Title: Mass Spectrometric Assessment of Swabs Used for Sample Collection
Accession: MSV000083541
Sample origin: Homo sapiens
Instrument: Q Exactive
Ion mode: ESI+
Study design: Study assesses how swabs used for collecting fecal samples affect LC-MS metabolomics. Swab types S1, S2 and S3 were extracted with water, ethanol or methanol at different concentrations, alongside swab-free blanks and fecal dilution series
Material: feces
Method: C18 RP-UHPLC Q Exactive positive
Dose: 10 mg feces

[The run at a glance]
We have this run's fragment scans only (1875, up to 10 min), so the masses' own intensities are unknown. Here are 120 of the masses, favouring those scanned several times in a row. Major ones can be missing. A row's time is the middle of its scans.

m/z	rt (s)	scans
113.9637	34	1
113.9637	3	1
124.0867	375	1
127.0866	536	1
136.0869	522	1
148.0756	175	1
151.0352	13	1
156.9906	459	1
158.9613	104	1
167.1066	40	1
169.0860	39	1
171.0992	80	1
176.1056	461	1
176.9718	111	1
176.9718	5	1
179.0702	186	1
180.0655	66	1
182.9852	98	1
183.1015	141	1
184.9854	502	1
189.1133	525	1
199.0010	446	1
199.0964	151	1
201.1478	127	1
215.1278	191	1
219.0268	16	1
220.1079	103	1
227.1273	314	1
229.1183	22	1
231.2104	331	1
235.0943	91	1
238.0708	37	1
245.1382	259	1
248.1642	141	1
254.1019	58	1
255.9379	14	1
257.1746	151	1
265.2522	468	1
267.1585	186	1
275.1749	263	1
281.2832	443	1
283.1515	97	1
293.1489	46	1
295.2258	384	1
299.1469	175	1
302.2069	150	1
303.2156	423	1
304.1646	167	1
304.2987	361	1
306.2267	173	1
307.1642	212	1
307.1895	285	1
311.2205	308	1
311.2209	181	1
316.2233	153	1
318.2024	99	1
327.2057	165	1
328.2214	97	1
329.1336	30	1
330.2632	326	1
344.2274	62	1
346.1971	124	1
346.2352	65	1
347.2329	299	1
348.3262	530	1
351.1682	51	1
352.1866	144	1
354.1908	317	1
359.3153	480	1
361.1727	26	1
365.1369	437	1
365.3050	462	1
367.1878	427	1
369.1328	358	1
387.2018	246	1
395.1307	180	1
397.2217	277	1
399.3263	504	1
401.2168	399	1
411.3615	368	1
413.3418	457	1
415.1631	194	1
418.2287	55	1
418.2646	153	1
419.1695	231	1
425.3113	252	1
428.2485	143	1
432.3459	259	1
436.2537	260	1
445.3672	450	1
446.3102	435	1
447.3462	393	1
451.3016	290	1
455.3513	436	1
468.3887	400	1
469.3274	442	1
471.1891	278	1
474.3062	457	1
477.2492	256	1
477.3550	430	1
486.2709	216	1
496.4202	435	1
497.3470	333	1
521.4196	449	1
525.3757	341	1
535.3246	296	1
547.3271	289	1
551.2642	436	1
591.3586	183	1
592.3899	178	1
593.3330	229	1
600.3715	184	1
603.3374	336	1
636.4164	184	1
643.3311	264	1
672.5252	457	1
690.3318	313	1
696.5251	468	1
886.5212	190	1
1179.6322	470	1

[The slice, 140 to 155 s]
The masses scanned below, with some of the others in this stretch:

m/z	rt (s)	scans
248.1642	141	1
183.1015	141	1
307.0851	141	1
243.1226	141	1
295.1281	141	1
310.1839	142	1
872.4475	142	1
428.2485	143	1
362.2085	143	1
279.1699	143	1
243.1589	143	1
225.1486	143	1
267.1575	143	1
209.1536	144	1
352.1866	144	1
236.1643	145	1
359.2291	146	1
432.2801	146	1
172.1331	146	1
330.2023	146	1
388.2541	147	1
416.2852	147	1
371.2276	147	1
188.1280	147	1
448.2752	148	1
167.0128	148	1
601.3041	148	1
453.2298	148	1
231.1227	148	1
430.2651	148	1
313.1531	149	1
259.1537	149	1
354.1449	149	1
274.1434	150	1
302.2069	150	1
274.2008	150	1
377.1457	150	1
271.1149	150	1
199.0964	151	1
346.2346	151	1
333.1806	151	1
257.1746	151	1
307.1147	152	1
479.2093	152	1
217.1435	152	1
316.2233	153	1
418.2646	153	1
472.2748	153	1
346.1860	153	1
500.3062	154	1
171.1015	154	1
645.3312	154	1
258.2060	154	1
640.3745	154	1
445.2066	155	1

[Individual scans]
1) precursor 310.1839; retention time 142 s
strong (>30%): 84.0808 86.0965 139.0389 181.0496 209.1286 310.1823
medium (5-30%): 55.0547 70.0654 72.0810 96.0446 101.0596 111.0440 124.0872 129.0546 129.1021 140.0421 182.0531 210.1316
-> Small ions: 96.0446 C5H6NO+, 86.0965 C5H12N+, 84.0808 C5H10N+, 72.0810 C4H10N+, 70.0654 C4H8N+, 55.0547 C4H7+.

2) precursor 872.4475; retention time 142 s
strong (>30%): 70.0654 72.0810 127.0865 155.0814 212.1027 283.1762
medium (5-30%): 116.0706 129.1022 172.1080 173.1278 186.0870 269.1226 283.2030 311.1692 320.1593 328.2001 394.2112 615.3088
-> Small ions: 116.0706 C5H10NO2+, 72.0810 C4H10N+, 70.0654 C4H8N+.

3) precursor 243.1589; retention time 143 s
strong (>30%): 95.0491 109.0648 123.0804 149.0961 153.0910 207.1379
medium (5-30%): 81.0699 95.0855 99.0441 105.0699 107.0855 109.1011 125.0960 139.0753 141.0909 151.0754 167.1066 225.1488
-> Best formula C13H22O4 as [M+H]+; not identified further.
Fragment ions: m/z 225.1488 C13H21O3+ loss of H2O | m/z 207.1379 C13H19O2+ loss of 2 H2O | m/z 167.1066 C10H15O2+ loss of C3H8O2 | m/z 153.0910 C9H13O2+ loss of C4H10O2 | m/z 149.0961 C10H13O+ | m/z 141.0909 C8H13O2+ loss of C5H10O2 | m/z 139.0753 C8H11O2+ loss of C5H12O2 | m/z 125.0960 C8H13O+ loss of C5H10O3 | m/z 123.0804 C8H11O+ loss of C5H12O3 | m/z 109.1011 C8H13+ loss of C5H10O4 | m/z 109.0648 C7H9O+ loss of C6H14O3 | m/z 107.0855 C8H11+ loss of C5H12O4 | m/z 105.0699 C8H9+ | m/z 99.0441 C5H7O2+ loss of C8H16O2 | m/z 95.0855 C7H11+ loss of C6H12O4 | m/z 95.0491 C6H7O+ loss of C7H16O3 | m/z 81.0699 C6H9+ loss of C7H14O4

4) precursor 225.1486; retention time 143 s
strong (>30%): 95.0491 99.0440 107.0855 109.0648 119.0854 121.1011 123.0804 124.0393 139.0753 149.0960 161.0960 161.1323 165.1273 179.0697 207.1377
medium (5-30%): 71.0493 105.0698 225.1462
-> Appears at about the same time as scan 3, and the two masses fit one molecule, C13H22O4, as [M+H]+ there and [M+H-H2O]+ here. The ion is then C13H21O3+.
Fragment ions: m/z 225.1462 precursor | m/z 207.1377 C13H19O2+ loss of H2O | m/z 165.1273 C11H17O+ loss of C2H4O2 | m/z 161.1323 C12H17+ loss of CH2O2 + H2O | m/z 161.0960 C11H13O+ | m/z 149.0960 C10H13O+ loss of C3H8O2 | m/z 139.0753 C8H11O2+ loss of C5H10O | m/z 123.0804 C8H11O+ loss of C5H10O2 | m/z 121.1011 C9H13+ loss of C4H8O3 | m/z 119.0854 C9H11+ loss of C4H10O3 | m/z 109.0648 C7H9O+ loss of C6H12O2 | m/z 107.0855 C8H11+ loss of C5H10O3 | m/z 105.0698 C8H9+ loss of C5H12O3 | m/z 99.0440 C5H7O2+ loss of C8H14O | m/z 95.0491 C6H7O+ loss of C7H14O2 | m/z 71.0493 C4H7O+ loss of C9H14O2

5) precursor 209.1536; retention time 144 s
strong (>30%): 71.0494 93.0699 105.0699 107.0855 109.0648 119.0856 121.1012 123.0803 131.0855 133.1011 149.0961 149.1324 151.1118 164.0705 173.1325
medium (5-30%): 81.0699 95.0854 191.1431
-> Ion formula C13H21O2+; adduct and structure open. Confidence 1.00.
Fragment ions: m/z 191.1431 C13H19O+ loss of H2O | m/z 173.1325 C13H17+ loss of 2 H2O | m/z 151.1118 C10H15O+ loss of C3H6O | m/z 149.1324 C11H17+ loss of C2H4O2 | m/z 149.0961 C10H13O+ loss of C3H8O | m/z 133.1011 C10H13+ loss of C3H8O2 | m/z 131.0855 C10H11+ | m/z 123.0803 C8H11O+ loss of C5H10O | m/z 121.1012 C9H13+ loss of C4H8O2 | m/z 119.0856 C9H11+ loss of C4H10O2 | m/z 109.0648 C7H9O+ loss of C6H12O | m/z 107.0855 C8H11+ loss of C5H10O2 | m/z 105.0699 C8H9+ loss of C5H12O2 | m/z 95.0854 C7H11+ loss of C6H10O2 | m/z 93.0699 C7H9+ loss of C6H12O2 | m/z 81.0699 C6H9+ loss of C7H12O2 | m/z 71.0494 C4H7O+ loss of C9H14O

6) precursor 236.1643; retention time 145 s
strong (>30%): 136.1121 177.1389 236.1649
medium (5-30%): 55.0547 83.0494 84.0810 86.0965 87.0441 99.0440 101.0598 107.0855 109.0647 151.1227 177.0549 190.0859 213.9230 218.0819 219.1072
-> Ion formula C14H22NO2+; adduct and structure open. Confidence 0.96.
Fragment ions: m/z 236.1649 precursor | m/z 136.1121 C9H14N+ loss of C5H8O2 | m/z 109.0647 C7H9O+ loss of C7H13NO | m/z 107.0855 C8H11+ loss of C6H11NO2 | m/z 101.0598 C5H9O2+ loss of C9H13N | m/z 99.0440 C5H7O2+ loss of C9H15N | m/z 87.0441 C4H7O2+ loss of C10H15N | m/z 86.0965 C5H12N+ loss of C9H10O2 | m/z 84.0810 C5H10N+ loss of C9H12O2 | m/z 83.0494 C5H7O+ loss of C9H15NO | m/z 55.0547 C4H7+ loss of C10H15NO2

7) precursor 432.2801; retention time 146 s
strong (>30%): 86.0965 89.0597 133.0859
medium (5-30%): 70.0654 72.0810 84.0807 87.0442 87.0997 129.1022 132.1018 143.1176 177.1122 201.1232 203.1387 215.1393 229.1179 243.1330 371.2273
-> Ion formula C18H42NO10+; adduct and structure open. Confidence 1.00. Class: Organooxygen compounds.
Fragment ions: m/z 371.2273 C16H35O9+ loss of C2H7NO | m/z 177.1122 C8H17O4+ | m/z 133.0859 C6H13O3+ | m/z 89.0597 C4H9O2+ | m/z 87.0442 C4H7O2+

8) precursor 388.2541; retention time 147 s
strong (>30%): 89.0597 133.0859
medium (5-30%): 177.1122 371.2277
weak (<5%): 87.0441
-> Octaethylene glycol, OCCOCCOCCOCCOCCOCCOCCOCCO; C16H34O9, [M+NH4]+. No standard was run. Confidence 0.90. Class: Organooxygen compounds.
Candidates for C16H34O9 [M+NH4]+, with the chance of each: Octaethylene glycol, OCCOCCOCCOCCOCCOCCOCCOCCO 0.90 | none of these 0.10
Fragment ions: m/z 371.2277 C16H35O9+ loss of NH3 | m/z 177.1122 C8H17O4+ from *CCOCCOCCOCCO | m/z 133.0859 C6H13O3+ from *CCOCCOCCO | m/z 89.0597 C4H9O2+ from *CCOCCO

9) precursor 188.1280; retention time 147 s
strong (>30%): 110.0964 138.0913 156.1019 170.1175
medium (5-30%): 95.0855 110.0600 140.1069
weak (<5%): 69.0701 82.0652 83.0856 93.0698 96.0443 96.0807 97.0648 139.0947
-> Likely formula C9H17NO3 ([M+H]+, ion C9H18NO3+). Confidence 0.99.
Fragment ions: m/z 170.1175 C9H16NO2+ loss of H2O | m/z 156.1019 C8H14NO2+ loss of CH4O | m/z 140.1069 C8H14NO+ loss of CH4O2 | m/z 138.0913 C8H12NO+ | m/z 110.0964 C7H12N+ loss of C2H6O3 | m/z 110.0600 C6H8NO+ | m/z 96.0807 C6H10N+ loss of C3H8O3 | m/z 96.0443 C5H6NO+ | m/z 95.0855 C7H11+ loss of C2H7NO3 | m/z 82.0652 C5H8N+ loss of C4H10O3

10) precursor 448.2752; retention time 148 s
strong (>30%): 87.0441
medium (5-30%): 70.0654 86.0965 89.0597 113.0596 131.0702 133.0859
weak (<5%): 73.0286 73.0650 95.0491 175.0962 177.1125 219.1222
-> Ion formula probably C18H42NO11+. Confidence 0.66.
Fragment ions: m/z 133.0859 C6H13O3+ | m/z 131.0702 C6H11O3+ | m/z 113.0596 C6H9O2+ | m/z 89.0597 C4H9O2+ | m/z 87.0441 C4H7O2+ | m/z 73.0286 C3H5O2+

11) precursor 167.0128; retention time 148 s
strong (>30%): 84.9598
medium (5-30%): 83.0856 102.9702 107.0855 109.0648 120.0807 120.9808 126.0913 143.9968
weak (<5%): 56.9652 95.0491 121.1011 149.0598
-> Reads as inorganic or metal-containing ion. Confidence 0.80.

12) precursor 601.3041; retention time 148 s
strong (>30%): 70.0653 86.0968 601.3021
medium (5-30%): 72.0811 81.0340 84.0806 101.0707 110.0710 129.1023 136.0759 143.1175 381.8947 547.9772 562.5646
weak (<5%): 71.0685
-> Small ions: 136.0759 C8H10NO+, 110.0710 C5H8N3+, 101.0707 C4H9N2O+, 86.0968 C5H12N+, 84.0806 C5H10N+, 81.0340 C5H5O+, 72.0811 C4H10N+, 70.0653 C4H8N+.

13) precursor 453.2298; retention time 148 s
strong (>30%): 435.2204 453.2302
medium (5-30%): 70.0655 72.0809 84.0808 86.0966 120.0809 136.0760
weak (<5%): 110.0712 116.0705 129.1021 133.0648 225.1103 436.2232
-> Ranked ion formulas (unconfirmed): C16H33N6O9+, score 0.19; C25H30FN4O3+, score 0.13. Mass differences fit H2O to 435.2204. Small ions: 136.0760 C8H10NO+, 120.0809 C8H10N+, 116.0705 C5H10NO2+, 110.0712 C5H8N3+, 86.0966 C5H12N+, 84.0808 C5H10N+, 72.0809 C4H10N+, 70.0655 C4H8N+.

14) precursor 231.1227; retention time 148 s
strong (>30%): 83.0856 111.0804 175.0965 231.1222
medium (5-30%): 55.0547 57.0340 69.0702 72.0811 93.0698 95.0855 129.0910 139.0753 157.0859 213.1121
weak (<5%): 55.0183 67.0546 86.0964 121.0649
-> Ion formula C11H19O5+; adduct and structure open. Confidence 0.99.
Candidates for C11H18O5 [M+H]+, with the chance of each: 8-(oxiran-2-ylmethoxy)-8-oxooctanoic acid, O=C(O)CCCCCCC(=O)OCC1CO1 0.24 | O=C1CCCCCCC(=O)OC(CO)CO1 (in silico) 0.03 | none of these 0.73
Fragment ions: m/z 231.1222 precursor | m/z 213.1121 C11H17O4+ loss of H2O | m/z 175.0965 C8H15O4+ loss of C3H4O | m/z 157.0859 C8H13O3+ loss of C3H6O2 | m/z 139.0753 C8H11O2+ loss of C3H8O3 | m/z 129.0910 C7H13O2+ loss of C4H6O3 | m/z 121.0649 C8H9O+ | m/z 111.0804 C7H11O+ loss of C4H8O4 | m/z 95.0855 C7H11+ loss of C4H8O5 | m/z 93.0698 C7H9+ loss of C4H10O5 | m/z 83.0856 C6H11+ loss of C5H8O5 | m/z 69.0702 C5H9+ loss of C6H10O5 | m/z 57.0340 C3H5O+ loss of C8H14O4 | m/z 55.0547 C4H7+ loss of C7H12O5

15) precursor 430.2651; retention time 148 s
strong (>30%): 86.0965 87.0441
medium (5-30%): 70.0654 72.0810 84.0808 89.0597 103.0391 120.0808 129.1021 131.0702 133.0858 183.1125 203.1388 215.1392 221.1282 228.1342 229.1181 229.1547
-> Ion formula C18H40NO10+; adduct and structure open. This scan alone may not settle the call. Confidence 0.94.
Fragment ions: m/z 133.0858 C6H13O3+ | m/z 131.0702 C6H11O3+ | m/z 103.0391 C4H7O3+ | m/z 89.0597 C4H9O2+ | m/z 87.0441 C4H7O2+

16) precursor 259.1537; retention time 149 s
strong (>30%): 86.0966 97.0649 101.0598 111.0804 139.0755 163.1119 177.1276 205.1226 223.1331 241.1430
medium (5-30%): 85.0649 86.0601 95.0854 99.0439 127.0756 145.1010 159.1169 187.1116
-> Mass differences fit H2O to 241.1430, 2 H2O to 223.1331, 3 H2O to 205.1226. Small ions: 127.0756 C7H11O2+, 101.0598 C5H9O2+, 97.0649 C6H9O+, 95.0854 C7H11+, 86.0966 C5H12N+, 86.0601 C4H8NO+, 85.0649 C5H9O+.

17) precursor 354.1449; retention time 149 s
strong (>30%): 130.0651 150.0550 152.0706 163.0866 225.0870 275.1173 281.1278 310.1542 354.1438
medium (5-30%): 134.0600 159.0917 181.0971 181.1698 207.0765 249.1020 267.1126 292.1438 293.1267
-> Likely formula C19H19N3O4 ([M+H]+, ion C19H20N3O4+). Confidence 0.87.
Candidates for C19H19N3O4 [M+H]+, with the chance of each: Cc1ncc(CO)c(C2NC(C(=O)O)Cc3c2[nH]c2ccccc32)c1O 0.46 | Cc1ncc(CO)c(C=NC(Cc2c[nH]c3ccccc23)C(=O)O)c1O 0.09 | O=C(O)C1=CC(=CC=NC(Cc2c[nH]c3ccccc23)C(=O)O)CCN1 0.03 | none of these 0.42
Fragment ions: m/z 354.1438 precursor | m/z 310.1542 C18H20N3O2+ loss of CO2 | m/z 293.1267 C18H17N2O2+ loss of CH3NO2 | m/z 292.1438 C18H18N3O+ loss of CH2O3 | m/z 281.1278 C17H17N2O2+ loss of C2H3NO2 | m/z 275.1173 C18H15N2O+ loss of CH5NO3 | m/z 267.1126 C16H15N2O2+ loss of C3H5NO2 | m/z 249.1020 C16H13N2O+ loss of C3H7NO3 | m/z 225.0870 C10H13N2O4+ loss of C9H7N | m/z 207.0765 C10H11N2O3+ loss of C9H9NO | m/z 181.0971 C9H13N2O2+ loss of C10H7NO2 | m/z 163.0866 C9H11N2O+ loss of C10H9NO3 | m/z 159.0917 C10H11N2+ loss of C9H9NO4 | m/z 152.0706 C8H10NO2+ | m/z 150.0550 C8H8NO2+ | m/z 134.0600 C8H8NO+ | m/z 130.0651 C9H8N+

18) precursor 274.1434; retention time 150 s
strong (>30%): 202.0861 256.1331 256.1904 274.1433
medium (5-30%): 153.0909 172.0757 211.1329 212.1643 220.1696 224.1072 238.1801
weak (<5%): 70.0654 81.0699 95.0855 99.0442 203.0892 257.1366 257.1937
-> Ion formula C16H20NO3+; adduct and structure open. Confidence 0.90.
Candidates, with the chance of each: Edulinine, COc1c(CC(O)C(C)(C)O)c(=O)n(C)c2ccccc12 as [M+H-H2O]+ 0.21 | C=C(C)C(O)Cc1c(OC)c2ccccc2n(C)c1=O as [M+H]+ 0.04 | none of these 0.75
Fragment ions: m/z 274.1433 precursor | m/z 256.1331 C16H18NO2+ loss of H2O | m/z 224.1072 C15H14NO+ | m/z 202.0861 C12H12NO2+ loss of C4H8O | m/z 172.0757 C11H10NO+ loss of C5H10O2 | m/z 153.0909 C9H13O2+ loss of C7H7NO | m/z 99.0442 C5H7O2+ loss of C11H13NO | m/z 95.0855 C7H11+ loss of C9H9NO3 | m/z 81.0699 C6H9+ loss of C10H11NO3 | m/z 70.0654 C4H8N+

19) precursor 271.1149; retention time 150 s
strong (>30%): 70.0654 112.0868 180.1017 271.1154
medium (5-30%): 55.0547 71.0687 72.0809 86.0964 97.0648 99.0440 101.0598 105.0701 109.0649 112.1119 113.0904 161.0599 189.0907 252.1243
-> Small ions: 112.1119 C7H14N+, 112.0868 C5H10N3+, 109.0649 C7H9O+, 105.0701 C8H9+, 101.0598 C5H9O2+, 86.0964 C5H12N+, 72.0809 C4H10N+, 70.0654 C4H8N+, 55.0547 C4H7+.

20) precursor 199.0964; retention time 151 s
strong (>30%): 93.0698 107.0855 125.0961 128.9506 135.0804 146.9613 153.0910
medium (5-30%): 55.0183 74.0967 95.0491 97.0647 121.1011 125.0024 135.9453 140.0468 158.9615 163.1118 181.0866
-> Likely formula C10H14O4 ([M+H]+, ion C10H15O4+). Confidence 0.89.
Fragment ions: m/z 181.0866 C10H13O3+ loss of H2O | m/z 153.0910 C9H13O2+ loss of CH2O2 | m/z 140.0468 C7H8O3+• | m/z 135.0804 C9H11O+ loss of CH2O2 + H2O | m/z 125.0961 C8H13O+ loss of C2H2O3 | m/z 121.1011 C9H13+ loss of CH2O4 | m/z 107.0855 C8H11+ loss of C2H4O4 | m/z 97.0647 C6H9O+ loss of C4H6O3 | m/z 95.0491 C6H7O+ loss of C4H8O3 | m/z 93.0698 C7H9+ loss of C3H6O4 | m/z 55.0183 C3H3O+ loss of C7H12O3

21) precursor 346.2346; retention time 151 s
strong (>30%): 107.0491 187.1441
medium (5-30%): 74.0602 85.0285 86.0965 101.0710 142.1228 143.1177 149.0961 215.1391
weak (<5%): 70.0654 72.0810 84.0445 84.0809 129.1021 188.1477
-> Tentatively Thr-Leu-Ile, CCC(C)C(NC(=O)C(CC(C)C)NC(=O)C(N)C(C)O)C(=O)O or a related isomer (C16H31N3O5, [M+H]+). Confidence 0.50. Class: Polypeptides.
Fragment ions: m/z 215.1391 C10H19N2O3+ loss of C6H13NO2 | m/z 187.1441 C9H19N2O2+ loss of C7H13NO3 | m/z 149.0961 C10H13O+ | m/z 143.1177 C7H15N2O+ | m/z 142.1228 C8H16NO+ | m/z 107.0491 C7H7O+ | m/z 101.0710 C4H9N2O+ | m/z 86.0965 C5H12N+ | m/z 85.0285 C4H5O2+ | m/z 74.0602 C3H8NO+

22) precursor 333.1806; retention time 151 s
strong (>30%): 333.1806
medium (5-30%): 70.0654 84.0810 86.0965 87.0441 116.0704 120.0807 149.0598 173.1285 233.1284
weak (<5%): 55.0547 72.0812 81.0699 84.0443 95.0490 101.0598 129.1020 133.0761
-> Ranked ion formulas (unconfirmed): C18H25N2O4+, score 0.59. If right, neutral C18H24N2O4, [M+H]+. Under C18H25N2O4+: assigned ions: 233.1284 C13H17N2O2+, 173.1285 C8H17N2O2+, 149.0598 C9H9O2+, 133.0761 C8H9N2+, 129.1020 C6H13N2O+, 120.0807 C8H10N+, 116.0704 C5H10NO2+, 101.0598 C5H9O2+, 95.0490 C6H7O+, 87.0441 C4H7O2+, 86.0965 C5H12N+, 84.0810 C5H10N+, 84.0443 C4H6NO+, 81.0699 C6H9+, 72.0812 C4H10N+, 70.0654 C4H8N+, 55.0547 C4H7+.

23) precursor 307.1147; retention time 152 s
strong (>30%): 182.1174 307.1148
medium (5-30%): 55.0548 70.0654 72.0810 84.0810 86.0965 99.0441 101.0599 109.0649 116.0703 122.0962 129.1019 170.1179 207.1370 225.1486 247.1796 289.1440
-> Small ions: 122.0962 C8H12N+, 116.0703 C5H10NO2+, 109.0649 C7H9O+, 101.0599 C5H9O2+, 99.0441 C5H7O2+, 86.0965 C5H12N+, 84.0810 C5H10N+, 72.0810 C4H10N+, 70.0654 C4H8N+, 55.0548 C4H7+.

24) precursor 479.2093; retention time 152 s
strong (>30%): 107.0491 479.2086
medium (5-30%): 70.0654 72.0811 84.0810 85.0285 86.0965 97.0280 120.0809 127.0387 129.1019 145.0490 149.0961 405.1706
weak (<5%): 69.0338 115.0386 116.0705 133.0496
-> Small ions: 120.0809 C8H10N+, 116.0705 C5H10NO2+, 115.0386 C5H7O3+, 86.0965 C5H12N+, 85.0285 C4H5O2+, 84.0810 C5H10N+, 72.0811 C4H10N+, 70.0654 C4H8N+, 69.0338 C4H5O+.

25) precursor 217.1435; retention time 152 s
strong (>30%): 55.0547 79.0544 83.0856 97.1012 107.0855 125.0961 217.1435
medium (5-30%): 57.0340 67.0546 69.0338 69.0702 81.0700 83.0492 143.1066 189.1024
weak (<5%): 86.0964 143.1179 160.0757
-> Tentatively the lipid MG 8:0;O (C11H22O5, [M+H-H2O]+). Confidence 0.78.
Fragment ions: m/z 217.1435 precursor | m/z 143.1066 C8H15O2+ loss of C3H6O2 | m/z 125.0961 C8H13O+ loss of C3H8O3 | m/z 107.0855 C8H11+ | m/z 97.1012 C7H13+ loss of C4H8O4 | m/z 83.0856 C6H11+ loss of C5H10O4 | m/z 83.0492 C5H7O+ loss of C6H14O3 | m/z 81.0700 C6H9+ loss of C5H12O4 | m/z 79.0544 C6H7+ | m/z 69.0702 C5H9+ loss of C6H12O4 | m/z 69.0338 C4H5O+ loss of C7H16O3 | m/z 67.0546 C5H7+ loss of C6H14O4 | m/z 57.0340 C3H5O+ loss of C8H16O3 | m/z 55.0547 C4H7+ loss of C7H14O4

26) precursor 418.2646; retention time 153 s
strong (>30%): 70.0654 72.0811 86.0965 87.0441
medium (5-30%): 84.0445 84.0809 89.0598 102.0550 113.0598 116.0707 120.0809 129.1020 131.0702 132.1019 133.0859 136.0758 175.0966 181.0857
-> Ion formula probably C17H40NO10+. Confidence 0.59.
Fragment ions: m/z 181.0857 C10H13O3+ | m/z 175.0966 C8H15O4+ | m/z 133.0859 C6H13O3+ | m/z 131.0702 C6H11O3+ | m/z 113.0598 C6H9O2+ | m/z 89.0598 C4H9O2+ | m/z 87.0441 C4H7O2+

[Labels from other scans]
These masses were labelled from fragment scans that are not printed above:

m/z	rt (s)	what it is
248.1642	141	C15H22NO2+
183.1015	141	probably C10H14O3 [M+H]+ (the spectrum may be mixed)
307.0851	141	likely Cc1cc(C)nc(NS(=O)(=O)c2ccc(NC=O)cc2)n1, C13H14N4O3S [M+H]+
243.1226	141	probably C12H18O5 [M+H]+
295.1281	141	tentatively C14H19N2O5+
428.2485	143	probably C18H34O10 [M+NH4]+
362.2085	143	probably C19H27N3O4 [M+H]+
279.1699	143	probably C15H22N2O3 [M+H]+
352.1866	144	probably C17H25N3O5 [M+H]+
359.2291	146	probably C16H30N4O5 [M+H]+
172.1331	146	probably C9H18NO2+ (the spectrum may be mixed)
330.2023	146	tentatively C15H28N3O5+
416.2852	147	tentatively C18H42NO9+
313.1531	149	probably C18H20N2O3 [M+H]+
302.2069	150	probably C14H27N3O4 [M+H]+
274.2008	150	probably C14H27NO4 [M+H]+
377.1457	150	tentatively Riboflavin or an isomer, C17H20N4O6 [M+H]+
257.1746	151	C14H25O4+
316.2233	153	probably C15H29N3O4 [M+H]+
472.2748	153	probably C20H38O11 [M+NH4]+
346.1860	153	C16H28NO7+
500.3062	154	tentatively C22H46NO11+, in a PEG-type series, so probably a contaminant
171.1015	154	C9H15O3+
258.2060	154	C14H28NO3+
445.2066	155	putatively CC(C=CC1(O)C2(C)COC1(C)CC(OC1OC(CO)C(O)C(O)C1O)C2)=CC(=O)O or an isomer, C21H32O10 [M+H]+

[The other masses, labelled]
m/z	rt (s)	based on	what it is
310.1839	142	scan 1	unknown
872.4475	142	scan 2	unknown
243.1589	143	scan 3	probably C13H22O4 [M+H]+
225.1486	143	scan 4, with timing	probably [M+H-H2O]+ of the molecule that gives 243.1589 (C13H22O4)
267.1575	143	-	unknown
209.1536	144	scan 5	C13H21O2+
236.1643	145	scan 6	C14H22NO2+
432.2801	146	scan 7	C18H42NO10+
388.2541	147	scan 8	Octaethylene glycol, C16H34O9 [M+NH4]+, usually a lab contaminant
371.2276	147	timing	probably [M+H]+ of the molecule that gives 388.2541 (Octaethylene glycol), usually a lab contaminant
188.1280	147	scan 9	probably C9H17NO3 [M+H]+
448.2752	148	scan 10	tentatively C18H42NO11+, in a PEG-type series, so probably a contaminant
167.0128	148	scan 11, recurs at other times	probably an inorganic or metal-containing ion (perhaps background, or a peak's tail)
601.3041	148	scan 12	unknown
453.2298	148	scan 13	unknown
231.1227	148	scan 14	C11H19O5+
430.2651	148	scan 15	probably C18H40NO10+
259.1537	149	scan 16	unknown
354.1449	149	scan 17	probably C19H19N3O4 [M+H]+
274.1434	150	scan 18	C16H20NO3+
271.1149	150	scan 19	unknown
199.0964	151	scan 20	probably C10H14O4 [M+H]+
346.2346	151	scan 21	tentatively Thr-Leu-Ile or an isomer, C16H31N3O5 [M+H]+
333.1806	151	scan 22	unknown
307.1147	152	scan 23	unknown
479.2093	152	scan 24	unknown
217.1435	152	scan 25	tentatively MG 8:0;O, C11H22O5 [M+H-H2O]+
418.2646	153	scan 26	tentatively C17H40NO10+
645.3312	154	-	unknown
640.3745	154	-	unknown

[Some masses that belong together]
- At 143 s, 2 masses probably come from one molecule, C13H22O4: 243.1589 [M+H]+ and 225.1486 [M+H-H2O]+.
- At 147 s, 2 masses probably come from one molecule, Octaethylene glycol (C16H34O9), usually a lab contaminant: 388.2541 [M+NH4]+ and 371.2276 [M+H]+.